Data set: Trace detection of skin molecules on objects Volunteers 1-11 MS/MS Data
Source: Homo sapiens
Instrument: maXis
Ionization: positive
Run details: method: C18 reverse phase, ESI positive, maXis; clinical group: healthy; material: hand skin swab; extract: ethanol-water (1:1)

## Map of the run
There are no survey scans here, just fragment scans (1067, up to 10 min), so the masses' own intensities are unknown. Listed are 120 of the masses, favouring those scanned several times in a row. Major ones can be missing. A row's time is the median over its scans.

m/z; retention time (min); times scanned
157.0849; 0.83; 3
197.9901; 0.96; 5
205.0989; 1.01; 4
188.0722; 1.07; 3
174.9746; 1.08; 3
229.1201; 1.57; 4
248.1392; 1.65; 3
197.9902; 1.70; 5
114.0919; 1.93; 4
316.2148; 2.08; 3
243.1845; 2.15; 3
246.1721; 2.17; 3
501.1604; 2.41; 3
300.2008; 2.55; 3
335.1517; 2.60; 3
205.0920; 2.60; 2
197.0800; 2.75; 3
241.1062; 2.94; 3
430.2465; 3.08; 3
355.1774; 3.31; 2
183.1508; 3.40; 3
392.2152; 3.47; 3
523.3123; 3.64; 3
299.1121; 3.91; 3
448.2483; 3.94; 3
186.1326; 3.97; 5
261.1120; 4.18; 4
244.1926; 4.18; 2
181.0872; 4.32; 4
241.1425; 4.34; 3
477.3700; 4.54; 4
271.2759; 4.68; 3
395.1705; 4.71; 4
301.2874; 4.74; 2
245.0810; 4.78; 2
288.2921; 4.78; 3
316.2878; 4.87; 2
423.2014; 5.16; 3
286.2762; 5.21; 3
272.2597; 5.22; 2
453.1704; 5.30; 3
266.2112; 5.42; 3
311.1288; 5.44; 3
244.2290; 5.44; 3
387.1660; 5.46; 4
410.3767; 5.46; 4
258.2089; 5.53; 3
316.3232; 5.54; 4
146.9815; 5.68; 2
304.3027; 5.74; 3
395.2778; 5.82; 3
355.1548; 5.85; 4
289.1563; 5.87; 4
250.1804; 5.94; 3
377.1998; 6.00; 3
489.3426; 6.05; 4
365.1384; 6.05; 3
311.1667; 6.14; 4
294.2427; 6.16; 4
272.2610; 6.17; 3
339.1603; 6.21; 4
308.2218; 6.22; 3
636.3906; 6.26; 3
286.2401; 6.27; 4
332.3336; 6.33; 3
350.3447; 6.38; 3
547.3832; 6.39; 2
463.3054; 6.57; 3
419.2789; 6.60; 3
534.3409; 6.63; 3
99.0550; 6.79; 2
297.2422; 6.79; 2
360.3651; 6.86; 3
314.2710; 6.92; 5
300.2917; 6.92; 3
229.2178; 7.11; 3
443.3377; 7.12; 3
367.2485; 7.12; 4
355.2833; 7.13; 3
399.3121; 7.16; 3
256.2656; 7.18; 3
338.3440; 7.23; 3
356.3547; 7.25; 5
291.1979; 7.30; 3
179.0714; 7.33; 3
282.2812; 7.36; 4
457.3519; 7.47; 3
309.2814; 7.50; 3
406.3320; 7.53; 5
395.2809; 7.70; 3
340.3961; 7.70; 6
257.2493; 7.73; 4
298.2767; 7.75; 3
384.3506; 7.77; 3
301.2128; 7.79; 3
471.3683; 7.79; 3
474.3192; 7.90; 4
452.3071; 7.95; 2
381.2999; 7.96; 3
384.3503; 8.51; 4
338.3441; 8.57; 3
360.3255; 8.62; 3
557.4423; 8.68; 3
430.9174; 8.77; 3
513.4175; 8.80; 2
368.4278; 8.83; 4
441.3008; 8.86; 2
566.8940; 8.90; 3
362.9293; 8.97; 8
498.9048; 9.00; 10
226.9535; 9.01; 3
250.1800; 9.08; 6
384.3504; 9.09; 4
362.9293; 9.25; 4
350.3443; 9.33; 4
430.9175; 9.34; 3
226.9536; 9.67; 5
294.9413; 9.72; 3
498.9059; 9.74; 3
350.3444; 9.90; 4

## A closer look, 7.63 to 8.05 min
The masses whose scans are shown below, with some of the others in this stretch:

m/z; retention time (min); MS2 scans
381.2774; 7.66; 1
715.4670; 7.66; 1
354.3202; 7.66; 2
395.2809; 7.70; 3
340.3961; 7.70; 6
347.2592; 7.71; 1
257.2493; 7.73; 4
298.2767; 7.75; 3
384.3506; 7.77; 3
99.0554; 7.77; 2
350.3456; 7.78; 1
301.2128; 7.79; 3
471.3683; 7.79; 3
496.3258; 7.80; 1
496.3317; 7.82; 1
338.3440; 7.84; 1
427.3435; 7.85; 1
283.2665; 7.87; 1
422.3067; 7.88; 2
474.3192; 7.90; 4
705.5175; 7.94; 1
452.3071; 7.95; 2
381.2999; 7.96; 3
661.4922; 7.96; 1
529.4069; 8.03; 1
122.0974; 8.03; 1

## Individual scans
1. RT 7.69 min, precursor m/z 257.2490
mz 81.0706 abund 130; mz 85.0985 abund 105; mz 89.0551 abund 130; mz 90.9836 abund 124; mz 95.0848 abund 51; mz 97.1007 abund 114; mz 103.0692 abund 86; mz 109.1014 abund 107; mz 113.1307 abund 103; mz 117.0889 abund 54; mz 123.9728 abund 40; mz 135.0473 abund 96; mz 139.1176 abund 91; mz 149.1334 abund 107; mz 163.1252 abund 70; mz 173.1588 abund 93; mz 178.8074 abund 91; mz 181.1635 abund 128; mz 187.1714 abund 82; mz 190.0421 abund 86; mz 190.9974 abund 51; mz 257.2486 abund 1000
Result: Likely formula C16H32O2 ([M+H]+, ion C16H33O2+).

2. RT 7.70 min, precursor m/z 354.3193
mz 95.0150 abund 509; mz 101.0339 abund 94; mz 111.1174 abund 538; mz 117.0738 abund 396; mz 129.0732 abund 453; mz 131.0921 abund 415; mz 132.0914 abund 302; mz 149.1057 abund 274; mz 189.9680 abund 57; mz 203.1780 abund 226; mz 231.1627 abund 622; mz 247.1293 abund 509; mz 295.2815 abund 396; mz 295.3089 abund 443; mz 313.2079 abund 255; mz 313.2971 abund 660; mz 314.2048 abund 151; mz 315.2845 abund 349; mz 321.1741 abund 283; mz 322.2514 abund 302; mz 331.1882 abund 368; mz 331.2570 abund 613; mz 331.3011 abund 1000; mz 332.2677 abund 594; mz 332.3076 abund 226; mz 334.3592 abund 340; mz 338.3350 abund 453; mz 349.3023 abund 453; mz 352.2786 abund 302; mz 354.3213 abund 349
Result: Low-mass fragments fit 111.1174 C8H15+, 101.0339 C3H5N2O2+.

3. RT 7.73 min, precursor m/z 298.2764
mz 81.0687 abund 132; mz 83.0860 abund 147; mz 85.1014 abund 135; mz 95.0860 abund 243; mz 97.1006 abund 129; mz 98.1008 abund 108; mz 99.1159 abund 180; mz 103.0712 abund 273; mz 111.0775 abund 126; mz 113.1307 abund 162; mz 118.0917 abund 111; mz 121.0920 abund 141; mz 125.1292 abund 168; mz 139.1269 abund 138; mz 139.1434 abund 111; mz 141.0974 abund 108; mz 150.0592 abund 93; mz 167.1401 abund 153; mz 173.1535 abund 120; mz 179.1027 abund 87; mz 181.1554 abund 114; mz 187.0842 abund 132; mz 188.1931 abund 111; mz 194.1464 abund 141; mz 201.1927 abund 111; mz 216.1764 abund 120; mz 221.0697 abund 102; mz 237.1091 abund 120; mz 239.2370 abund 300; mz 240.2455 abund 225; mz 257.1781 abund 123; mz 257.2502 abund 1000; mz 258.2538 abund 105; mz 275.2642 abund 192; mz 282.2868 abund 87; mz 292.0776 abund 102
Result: Tentative composition C18H36NO2+. Some main peaks are unassigned, so the spectrum may be mixed.

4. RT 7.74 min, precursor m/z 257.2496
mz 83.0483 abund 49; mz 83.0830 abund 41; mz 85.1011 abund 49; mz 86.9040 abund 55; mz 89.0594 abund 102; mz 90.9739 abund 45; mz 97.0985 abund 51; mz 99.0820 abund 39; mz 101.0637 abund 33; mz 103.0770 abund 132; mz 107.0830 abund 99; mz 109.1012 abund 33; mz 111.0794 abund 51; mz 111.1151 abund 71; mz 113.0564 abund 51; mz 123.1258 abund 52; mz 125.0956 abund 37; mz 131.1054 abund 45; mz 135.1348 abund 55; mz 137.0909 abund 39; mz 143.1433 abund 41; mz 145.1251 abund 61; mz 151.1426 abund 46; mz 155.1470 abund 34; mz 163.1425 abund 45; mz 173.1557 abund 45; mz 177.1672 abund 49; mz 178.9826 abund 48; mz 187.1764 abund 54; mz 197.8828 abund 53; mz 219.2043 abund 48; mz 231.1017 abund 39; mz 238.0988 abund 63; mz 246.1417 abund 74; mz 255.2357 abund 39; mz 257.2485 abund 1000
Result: Ion formula C16H33O2+; adduct and structure open.

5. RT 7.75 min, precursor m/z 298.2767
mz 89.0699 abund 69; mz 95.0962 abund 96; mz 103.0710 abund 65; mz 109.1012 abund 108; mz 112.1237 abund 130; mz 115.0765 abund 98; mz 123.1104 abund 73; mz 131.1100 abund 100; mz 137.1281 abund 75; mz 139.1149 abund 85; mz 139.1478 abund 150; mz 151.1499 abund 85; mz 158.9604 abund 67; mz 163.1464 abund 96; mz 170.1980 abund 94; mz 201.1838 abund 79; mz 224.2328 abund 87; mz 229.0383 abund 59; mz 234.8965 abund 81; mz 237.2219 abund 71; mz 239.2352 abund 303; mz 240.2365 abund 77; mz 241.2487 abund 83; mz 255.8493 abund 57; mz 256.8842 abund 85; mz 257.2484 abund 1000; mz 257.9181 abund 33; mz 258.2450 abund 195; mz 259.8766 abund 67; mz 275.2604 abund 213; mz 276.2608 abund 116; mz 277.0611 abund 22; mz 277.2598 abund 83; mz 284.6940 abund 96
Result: Ion formula C18H36NO2+; adduct and structure open. Estimated probability 0.99.
Peak assignments: 109.1012 = C8H13+ | 139.1478 = C10H19+ | 201.1838 = C12H25O2+ | 237.2219 = C16H29O+ | 239.2352 = C16H31O+ | 257.2484 = C16H33O2+

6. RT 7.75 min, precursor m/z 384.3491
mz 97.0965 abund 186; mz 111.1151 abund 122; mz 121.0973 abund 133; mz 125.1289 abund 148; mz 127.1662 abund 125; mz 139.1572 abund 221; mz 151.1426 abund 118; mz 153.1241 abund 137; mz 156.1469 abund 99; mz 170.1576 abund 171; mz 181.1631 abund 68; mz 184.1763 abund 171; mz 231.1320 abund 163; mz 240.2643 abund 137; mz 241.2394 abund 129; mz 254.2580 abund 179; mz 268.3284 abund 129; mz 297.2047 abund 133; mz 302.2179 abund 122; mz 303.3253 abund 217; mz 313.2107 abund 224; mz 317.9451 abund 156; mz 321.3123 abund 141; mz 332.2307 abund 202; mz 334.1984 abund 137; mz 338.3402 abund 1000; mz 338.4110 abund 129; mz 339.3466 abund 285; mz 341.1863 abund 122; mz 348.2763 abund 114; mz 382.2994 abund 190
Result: Tentative composition C23H46NO3+. Some main peaks are unassigned, so the spectrum may be mixed.

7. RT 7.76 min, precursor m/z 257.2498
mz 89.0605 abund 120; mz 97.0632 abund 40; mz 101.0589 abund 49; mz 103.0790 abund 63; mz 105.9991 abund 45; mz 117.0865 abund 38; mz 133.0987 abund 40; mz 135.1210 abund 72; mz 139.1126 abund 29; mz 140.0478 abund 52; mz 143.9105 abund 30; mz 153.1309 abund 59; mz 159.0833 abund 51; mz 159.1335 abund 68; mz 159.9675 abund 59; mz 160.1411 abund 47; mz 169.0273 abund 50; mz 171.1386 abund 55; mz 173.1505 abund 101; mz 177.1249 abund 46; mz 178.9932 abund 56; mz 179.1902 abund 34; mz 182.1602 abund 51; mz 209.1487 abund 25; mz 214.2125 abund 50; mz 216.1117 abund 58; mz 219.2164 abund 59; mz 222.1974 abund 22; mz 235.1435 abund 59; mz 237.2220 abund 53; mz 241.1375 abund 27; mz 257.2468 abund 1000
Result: Ion formula C16H33O2+; adduct and structure open.

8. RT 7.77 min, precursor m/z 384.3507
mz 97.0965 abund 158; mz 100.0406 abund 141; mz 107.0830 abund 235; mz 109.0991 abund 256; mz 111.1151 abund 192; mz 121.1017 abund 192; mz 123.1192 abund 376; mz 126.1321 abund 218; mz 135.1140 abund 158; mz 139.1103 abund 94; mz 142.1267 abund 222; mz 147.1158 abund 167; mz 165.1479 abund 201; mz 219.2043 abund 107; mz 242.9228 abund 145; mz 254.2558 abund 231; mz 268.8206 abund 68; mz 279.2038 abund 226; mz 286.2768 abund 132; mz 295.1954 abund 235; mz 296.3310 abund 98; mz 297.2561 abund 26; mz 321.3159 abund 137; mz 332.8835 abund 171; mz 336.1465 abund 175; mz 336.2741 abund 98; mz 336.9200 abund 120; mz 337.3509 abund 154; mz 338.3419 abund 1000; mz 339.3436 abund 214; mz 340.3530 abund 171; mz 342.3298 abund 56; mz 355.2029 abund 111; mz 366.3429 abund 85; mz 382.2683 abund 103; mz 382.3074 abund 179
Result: Ion formula C23H46NO3+; adduct and structure open. Some main peaks are unassigned, so the spectrum may be mixed.

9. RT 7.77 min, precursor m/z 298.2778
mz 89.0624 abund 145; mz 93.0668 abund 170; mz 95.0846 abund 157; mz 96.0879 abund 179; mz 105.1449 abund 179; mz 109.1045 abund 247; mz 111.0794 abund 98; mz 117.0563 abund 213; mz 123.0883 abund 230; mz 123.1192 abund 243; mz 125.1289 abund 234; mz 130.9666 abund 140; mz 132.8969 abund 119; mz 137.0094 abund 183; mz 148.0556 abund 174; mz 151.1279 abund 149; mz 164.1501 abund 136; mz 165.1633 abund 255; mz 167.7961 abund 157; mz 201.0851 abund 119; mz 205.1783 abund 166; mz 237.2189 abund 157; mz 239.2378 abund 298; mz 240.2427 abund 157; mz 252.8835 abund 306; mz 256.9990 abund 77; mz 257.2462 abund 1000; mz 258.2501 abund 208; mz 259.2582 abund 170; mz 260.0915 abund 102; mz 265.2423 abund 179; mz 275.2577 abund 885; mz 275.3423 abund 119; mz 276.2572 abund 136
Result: Tentative composition C18H36NO2+. Some main peaks are unassigned, so the spectrum may be mixed.

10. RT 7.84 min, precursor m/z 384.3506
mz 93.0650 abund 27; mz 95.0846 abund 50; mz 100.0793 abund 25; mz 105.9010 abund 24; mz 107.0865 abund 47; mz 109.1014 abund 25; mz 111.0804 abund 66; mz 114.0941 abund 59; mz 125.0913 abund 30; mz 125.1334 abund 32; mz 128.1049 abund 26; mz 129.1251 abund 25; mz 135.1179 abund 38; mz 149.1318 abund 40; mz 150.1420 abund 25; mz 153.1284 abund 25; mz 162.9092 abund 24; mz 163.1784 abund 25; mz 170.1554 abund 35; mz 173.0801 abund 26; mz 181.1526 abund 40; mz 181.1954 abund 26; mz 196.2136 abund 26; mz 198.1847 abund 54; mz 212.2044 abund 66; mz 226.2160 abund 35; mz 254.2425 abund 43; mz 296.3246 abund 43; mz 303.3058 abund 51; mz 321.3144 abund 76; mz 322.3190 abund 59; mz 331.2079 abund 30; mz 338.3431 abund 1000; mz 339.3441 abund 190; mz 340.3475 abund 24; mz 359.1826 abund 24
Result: Likely formula C23H45NO3 ([M+H]+, ion C23H46NO3+). Estimated probability 0.82.
Peak assignments: 95.0846 = C7H11+ | 107.0865 = C8H11+ | 111.0804 = C7H11O+ | 149.1318 = C11H17+ | 198.1847 = C12H24NO+ | 303.3058 = C22H39+ | 321.3144 = C22H41O+ | 338.3431 = C22H44NO+

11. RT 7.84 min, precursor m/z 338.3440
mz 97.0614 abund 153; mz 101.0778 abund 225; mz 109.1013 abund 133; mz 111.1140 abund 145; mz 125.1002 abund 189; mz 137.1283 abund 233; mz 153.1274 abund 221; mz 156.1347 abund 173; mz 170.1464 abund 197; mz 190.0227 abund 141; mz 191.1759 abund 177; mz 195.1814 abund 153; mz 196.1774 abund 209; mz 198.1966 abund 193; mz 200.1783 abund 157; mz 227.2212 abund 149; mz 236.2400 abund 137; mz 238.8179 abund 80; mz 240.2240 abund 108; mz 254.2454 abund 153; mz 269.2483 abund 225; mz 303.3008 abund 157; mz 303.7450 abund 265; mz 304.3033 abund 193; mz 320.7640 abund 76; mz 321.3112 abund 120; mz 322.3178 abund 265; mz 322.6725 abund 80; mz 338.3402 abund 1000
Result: Tentative composition C22H44NO+. Some main peaks are unassigned, so the spectrum may be mixed.

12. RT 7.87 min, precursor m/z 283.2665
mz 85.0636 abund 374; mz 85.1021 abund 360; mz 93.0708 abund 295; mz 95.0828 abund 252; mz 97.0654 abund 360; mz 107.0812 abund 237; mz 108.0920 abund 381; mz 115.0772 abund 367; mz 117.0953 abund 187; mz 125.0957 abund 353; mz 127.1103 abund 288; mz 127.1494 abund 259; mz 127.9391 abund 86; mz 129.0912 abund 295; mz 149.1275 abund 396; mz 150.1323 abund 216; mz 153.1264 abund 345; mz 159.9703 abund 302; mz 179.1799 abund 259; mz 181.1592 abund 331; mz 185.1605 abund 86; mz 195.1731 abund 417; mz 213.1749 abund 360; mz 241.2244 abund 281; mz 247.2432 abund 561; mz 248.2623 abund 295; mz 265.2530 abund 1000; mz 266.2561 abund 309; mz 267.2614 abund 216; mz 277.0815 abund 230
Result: Ion formula C18H35O2+; adduct and structure open.

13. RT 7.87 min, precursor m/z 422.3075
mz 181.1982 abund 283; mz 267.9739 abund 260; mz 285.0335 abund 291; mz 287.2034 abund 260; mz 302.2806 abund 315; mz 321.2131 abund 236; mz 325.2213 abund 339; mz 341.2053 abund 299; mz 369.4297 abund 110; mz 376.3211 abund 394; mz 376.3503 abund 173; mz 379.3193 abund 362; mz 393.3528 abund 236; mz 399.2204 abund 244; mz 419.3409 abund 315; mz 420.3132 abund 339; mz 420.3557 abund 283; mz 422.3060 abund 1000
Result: Tentative composition C23H45KNO3+. This ion alone may not settle the call. Some main peaks are unassigned, so the spectrum may be mixed.

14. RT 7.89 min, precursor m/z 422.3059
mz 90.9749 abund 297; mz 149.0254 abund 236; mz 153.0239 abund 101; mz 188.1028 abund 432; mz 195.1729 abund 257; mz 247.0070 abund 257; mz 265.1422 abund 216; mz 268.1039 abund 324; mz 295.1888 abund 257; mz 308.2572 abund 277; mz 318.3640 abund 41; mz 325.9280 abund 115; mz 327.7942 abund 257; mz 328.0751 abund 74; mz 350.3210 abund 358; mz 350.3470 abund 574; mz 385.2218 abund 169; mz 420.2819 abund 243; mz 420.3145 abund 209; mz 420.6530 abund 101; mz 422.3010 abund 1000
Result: Ion formula C23H45KNO3+; adduct and structure open. This ion alone may not settle the call.

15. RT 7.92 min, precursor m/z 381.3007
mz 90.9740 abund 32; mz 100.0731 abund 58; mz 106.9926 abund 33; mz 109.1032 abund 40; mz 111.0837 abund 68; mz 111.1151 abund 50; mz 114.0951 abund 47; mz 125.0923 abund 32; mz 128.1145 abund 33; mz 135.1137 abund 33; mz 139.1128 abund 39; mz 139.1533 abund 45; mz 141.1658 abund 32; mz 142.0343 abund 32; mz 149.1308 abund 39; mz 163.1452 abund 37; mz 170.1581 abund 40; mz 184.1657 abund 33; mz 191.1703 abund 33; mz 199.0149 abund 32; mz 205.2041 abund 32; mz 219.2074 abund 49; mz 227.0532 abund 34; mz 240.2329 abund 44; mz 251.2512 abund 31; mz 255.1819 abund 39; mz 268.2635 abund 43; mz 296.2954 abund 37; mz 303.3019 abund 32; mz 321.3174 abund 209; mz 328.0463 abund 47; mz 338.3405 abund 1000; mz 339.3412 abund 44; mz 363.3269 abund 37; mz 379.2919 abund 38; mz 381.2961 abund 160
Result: Ion formula C21H42NaO4+; adduct and structure open. This ion alone may not settle the call. Some main peaks are unassigned, so the spectrum may be mixed.

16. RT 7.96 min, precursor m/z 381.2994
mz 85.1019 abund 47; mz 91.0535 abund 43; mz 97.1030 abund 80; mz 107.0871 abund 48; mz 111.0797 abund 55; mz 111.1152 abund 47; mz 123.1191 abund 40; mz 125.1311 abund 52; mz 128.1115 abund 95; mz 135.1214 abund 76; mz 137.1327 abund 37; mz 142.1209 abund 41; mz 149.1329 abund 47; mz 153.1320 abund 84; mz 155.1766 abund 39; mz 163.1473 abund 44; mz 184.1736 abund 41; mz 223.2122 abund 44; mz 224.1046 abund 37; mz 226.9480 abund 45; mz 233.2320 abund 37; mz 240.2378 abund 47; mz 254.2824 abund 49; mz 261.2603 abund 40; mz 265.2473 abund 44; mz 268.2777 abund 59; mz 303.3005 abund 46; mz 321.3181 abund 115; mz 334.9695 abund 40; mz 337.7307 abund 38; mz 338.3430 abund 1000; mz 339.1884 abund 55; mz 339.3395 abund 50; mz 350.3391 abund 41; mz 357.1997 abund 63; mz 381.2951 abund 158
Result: Tentative composition C21H42NaO4+. This ion alone may not settle the call. Some main peaks are unassigned, so the spectrum may be mixed.

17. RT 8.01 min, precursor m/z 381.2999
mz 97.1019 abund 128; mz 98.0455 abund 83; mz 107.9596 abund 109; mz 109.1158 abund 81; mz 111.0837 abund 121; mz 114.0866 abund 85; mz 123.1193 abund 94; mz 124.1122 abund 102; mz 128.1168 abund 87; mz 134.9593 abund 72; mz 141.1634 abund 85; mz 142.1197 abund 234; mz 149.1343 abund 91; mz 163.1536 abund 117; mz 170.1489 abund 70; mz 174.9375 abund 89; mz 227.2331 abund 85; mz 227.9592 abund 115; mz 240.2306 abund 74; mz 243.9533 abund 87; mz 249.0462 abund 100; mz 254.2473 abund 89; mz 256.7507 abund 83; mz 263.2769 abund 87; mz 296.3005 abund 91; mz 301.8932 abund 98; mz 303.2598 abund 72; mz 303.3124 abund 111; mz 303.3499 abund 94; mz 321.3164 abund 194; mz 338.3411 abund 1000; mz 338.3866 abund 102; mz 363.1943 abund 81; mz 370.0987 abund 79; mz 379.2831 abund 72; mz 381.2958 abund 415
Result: Tentative composition C21H42NaO4+. This ion alone may not settle the call. Some main peaks are unassigned, so the spectrum may be mixed.

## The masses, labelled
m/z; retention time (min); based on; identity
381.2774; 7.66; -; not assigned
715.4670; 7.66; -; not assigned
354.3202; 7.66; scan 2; not assigned
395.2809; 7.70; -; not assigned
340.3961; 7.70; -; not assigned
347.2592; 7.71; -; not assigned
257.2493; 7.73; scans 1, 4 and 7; probably C16H32O2 [M+H]+
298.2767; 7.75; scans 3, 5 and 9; tentatively C18H36NO2+ (the spectrum may be mixed)
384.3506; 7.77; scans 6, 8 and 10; probably C23H45NO3 [M+H]+
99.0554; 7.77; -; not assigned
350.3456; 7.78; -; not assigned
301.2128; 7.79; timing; probably [M+2Na-H]+ of the molecule that gives 257.2493 (C16H32O2)
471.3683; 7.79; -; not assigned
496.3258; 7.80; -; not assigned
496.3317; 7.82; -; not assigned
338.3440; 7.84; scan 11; tentatively C22H44NO+ (the spectrum may be mixed)
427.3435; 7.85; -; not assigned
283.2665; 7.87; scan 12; probably C18H35O2+
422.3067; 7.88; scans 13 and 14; tentatively C23H45KNO3+ (the spectrum may be mixed)
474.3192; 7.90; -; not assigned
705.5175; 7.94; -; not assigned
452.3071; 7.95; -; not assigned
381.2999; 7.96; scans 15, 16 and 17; probably C21H42NaO4+ (the spectrum may be mixed)
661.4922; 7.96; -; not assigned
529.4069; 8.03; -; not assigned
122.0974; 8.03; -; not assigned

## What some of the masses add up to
- At 7.73 min, 2 masses probably come from one molecule, C16H32O2: 257.2493 [M+H]+ and 301.2128 [M+2Na-H]+.